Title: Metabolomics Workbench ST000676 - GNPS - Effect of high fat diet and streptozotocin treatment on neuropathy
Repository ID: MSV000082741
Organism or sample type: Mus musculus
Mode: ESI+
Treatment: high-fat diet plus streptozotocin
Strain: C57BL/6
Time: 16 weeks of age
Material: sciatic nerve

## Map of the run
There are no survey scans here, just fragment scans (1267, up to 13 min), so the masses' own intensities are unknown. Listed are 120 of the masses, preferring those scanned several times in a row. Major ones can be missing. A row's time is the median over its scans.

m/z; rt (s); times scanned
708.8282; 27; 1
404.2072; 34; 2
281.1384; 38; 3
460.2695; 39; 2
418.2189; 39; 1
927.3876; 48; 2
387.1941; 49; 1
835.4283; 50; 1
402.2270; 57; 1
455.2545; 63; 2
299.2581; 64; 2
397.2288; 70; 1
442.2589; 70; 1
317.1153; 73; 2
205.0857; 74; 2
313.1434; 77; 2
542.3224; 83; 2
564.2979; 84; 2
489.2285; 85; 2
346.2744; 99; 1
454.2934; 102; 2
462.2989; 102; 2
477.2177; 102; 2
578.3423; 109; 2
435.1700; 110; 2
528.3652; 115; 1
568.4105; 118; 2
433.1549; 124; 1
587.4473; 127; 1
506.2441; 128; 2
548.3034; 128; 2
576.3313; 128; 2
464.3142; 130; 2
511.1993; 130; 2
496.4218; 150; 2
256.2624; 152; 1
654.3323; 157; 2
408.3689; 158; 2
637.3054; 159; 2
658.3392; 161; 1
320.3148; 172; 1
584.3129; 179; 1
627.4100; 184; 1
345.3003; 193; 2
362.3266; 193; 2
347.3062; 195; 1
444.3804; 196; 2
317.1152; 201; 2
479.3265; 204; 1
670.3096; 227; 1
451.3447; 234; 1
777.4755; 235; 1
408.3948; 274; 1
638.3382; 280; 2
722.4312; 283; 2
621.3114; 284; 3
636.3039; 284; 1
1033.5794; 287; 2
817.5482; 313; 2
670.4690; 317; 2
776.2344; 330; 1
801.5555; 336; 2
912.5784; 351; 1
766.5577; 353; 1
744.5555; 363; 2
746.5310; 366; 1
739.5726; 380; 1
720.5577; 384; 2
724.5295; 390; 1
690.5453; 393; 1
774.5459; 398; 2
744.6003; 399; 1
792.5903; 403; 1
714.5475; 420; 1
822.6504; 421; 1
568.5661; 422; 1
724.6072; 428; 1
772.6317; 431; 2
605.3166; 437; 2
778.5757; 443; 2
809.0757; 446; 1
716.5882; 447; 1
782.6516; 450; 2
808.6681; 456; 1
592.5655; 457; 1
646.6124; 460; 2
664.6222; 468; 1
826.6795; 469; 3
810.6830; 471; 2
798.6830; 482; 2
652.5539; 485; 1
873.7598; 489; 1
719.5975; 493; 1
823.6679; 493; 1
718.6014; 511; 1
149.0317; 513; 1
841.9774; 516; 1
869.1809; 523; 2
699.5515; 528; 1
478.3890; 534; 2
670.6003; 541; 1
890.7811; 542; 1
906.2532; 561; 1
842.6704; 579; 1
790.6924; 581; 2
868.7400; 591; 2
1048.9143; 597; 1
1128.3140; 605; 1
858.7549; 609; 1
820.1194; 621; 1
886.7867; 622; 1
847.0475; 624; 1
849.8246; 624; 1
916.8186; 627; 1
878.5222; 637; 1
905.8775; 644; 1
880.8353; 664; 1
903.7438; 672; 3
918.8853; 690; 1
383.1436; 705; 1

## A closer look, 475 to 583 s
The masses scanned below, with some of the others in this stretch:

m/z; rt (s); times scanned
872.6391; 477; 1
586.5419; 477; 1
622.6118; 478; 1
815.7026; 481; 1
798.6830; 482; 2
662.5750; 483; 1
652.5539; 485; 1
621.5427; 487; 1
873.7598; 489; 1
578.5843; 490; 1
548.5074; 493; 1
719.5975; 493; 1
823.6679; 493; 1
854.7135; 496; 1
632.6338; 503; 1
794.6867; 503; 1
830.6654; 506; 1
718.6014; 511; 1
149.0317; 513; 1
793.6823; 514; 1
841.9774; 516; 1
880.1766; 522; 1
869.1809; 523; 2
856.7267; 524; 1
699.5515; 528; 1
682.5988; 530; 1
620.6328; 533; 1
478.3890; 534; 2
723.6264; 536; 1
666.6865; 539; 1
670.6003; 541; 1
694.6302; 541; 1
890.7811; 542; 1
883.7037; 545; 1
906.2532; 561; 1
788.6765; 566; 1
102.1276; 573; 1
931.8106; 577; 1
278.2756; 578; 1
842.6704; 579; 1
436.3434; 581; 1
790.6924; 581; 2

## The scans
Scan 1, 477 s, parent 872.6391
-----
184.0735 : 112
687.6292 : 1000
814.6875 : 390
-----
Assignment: Lipid: PS 42:2 (C48H90NO10P, [M+H]+).
Peak assignments:
m/z 687.6292 C45H83O4+

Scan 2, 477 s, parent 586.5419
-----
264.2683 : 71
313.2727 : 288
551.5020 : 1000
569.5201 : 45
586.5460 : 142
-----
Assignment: DG 16:0_16:0, C35H68O5, [M+NH4]+; diacylglycerol by its class-specific fragments.
Peak assignments:
m/z 264.2683 C18H34N+
m/z 313.2727 C19H37O3+
m/z 551.5020 C35H67O4+
m/z 586.5460 precursor

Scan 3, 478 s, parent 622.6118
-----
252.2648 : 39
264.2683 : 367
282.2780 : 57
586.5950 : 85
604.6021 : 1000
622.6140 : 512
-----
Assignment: ceramide; Cer 18:1;O2/22:0; C40H79NO3; [M+H]+. Double-bond positions are not determined.
Peak assignments:
m/z 264.2683 C18H34N+
m/z 282.2780 C18H36NO+
m/z 586.5950 C40H76NO+
m/z 604.6021 C40H78NO2+
m/z 622.6140 precursor

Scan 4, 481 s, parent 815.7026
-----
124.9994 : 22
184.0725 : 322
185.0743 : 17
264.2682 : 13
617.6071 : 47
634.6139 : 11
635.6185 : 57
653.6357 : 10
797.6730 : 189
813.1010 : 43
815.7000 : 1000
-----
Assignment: Level 3: SM 42:1;O2 | C47H95N2O6P | [M+H]+. Only the total of carbons and double bonds is known.
Peak assignments:
m/z 124.9994 C2H6O4P+
m/z 184.0725 C5H15NO4P+
m/z 264.2682 C18H34N+
m/z 815.7000 precursor

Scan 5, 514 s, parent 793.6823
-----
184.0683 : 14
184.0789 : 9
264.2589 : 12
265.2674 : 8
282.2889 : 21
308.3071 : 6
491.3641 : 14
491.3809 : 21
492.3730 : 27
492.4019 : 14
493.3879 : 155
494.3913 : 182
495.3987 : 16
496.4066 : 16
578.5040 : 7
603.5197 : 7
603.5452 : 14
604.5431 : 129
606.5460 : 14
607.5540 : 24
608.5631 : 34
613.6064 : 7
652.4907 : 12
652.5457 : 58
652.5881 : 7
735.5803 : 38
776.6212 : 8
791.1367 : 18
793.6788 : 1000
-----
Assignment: Ion formula probably C44H94N2O7P+. This ion alone may not settle the call.

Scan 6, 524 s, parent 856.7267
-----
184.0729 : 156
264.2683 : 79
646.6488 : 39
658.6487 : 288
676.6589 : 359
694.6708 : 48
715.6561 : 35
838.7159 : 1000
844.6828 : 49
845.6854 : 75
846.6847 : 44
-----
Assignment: A weak lead: HexCer 44:1;O3, C50H97NO9, [M+H]+. Confidence 0.50.
Peak assignments:
m/z 264.2683 C18H34N+
m/z 658.6487 C44H84NO2+
m/z 676.6589 C44H86NO3+
m/z 694.6708 C44H88NO4+
m/z 838.7159 C50H96NO8+

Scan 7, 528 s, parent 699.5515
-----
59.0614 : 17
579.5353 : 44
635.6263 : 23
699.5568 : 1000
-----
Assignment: Ion formula probably C42H76NaO6+.

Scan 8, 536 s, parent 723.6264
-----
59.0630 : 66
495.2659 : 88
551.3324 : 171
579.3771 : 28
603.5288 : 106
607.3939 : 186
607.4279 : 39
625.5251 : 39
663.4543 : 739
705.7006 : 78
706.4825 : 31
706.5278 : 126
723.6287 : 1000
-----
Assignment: Ion formula probably C43H83N2O6+. This ion alone may not settle the call.

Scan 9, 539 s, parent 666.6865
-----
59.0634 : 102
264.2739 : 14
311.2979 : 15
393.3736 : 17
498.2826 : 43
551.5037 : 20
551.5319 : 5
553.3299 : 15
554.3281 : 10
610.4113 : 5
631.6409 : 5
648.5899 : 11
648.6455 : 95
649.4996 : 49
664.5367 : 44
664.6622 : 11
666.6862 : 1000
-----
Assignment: Likely inorganic or metal-containing ion. This scan alone may not settle the call. Confidence 0.75.

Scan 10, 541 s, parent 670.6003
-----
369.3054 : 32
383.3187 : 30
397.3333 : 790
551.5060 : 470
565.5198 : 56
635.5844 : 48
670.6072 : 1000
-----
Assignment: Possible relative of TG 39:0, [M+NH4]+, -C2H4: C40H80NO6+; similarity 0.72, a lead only.

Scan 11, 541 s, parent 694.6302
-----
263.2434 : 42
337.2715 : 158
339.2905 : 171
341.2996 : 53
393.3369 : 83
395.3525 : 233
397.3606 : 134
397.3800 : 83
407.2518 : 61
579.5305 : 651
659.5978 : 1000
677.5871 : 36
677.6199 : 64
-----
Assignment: Ion C43H84NO5+, likely [M+NH4]+ of C43H80O5; structure open. Confidence 0.87. Likely class: Glycerolipids.
Peak assignments:
m/z 337.2715 C21H37O3+
m/z 339.2905 C21H39O3+
m/z 393.3369 C25H45O3+
m/z 395.3525 C25H47O3+
m/z 579.5305 C37H71O4+
m/z 659.5978 C43H79O4+

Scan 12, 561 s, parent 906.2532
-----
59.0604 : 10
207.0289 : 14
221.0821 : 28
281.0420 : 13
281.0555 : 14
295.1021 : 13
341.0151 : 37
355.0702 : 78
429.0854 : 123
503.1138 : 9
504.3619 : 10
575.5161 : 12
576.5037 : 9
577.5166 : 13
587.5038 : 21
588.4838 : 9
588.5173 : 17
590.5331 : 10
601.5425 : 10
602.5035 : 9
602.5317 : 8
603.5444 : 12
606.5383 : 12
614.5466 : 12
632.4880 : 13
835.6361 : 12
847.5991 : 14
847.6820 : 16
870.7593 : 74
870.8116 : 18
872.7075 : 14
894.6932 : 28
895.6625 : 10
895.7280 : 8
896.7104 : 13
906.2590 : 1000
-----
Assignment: Likely siloxane background ion. This scan alone may not settle the call. Confidence 0.93.

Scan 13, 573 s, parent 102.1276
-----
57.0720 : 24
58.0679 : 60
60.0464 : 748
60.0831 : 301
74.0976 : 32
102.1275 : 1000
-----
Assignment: Ion formula probably C6H16N+.

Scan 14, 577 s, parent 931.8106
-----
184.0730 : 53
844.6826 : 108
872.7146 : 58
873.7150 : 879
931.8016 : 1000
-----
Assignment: The ion is C57H107N2O7+. This ion alone may not settle the call.

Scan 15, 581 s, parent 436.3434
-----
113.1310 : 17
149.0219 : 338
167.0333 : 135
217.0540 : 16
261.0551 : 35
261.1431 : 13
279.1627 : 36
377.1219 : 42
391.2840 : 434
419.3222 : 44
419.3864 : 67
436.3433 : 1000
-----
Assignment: Ion C26H46NO4+, likely [M+NH4]+ of C26H42O4; structure open. This scan alone may not settle the call. Confidence 0.83.
Peak assignments:
m/z 167.0333 C8H7O4+
m/z 391.2840 C24H39O4+
m/z 436.3433 precursor

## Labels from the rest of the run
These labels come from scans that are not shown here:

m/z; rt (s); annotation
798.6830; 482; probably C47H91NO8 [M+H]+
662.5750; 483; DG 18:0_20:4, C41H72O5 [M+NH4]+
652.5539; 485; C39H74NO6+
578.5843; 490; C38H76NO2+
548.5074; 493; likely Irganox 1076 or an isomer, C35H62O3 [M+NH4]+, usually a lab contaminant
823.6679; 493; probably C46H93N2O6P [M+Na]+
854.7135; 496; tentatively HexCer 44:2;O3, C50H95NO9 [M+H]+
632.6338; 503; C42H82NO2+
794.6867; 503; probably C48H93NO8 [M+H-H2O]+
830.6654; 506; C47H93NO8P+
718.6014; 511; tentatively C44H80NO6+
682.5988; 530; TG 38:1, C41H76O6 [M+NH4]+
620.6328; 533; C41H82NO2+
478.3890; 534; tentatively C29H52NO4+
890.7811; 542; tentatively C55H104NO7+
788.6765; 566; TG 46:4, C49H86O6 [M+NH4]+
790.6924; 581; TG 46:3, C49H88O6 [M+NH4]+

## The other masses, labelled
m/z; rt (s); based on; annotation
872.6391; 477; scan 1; PS 42:2, C48H90NO10P [M+H]+
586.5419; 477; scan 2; DG 16:0_16:0, C35H68O5 [M+NH4]+
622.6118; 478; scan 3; Cer 18:1;O2/22:0, C40H79NO3 [M+H]+
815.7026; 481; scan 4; SM 42:1;O2, C47H95N2O6P [M+H]+
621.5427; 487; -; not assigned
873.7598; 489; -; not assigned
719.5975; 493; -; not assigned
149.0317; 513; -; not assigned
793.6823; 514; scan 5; tentatively C44H94N2O7P+
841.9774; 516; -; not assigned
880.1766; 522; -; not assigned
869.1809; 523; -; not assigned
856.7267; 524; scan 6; tentatively HexCer 44:1;O3, C50H97NO9 [M+H]+
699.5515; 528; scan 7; tentatively C42H76NaO6+
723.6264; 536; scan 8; tentatively C43H83N2O6+
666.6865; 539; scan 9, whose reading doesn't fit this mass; not assigned
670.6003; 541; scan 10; not assigned
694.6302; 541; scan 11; probably C43H80O5 [M+NH4]+
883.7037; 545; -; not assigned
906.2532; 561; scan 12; probably a siloxane background ion
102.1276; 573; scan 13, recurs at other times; tentatively C6H16N+ (perhaps background, or a peak's tail)
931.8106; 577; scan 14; probably C57H107N2O7+
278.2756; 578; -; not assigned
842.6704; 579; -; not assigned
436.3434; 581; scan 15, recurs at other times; probably C26H42O4 [M+NH4]+ (perhaps background, or a peak's tail)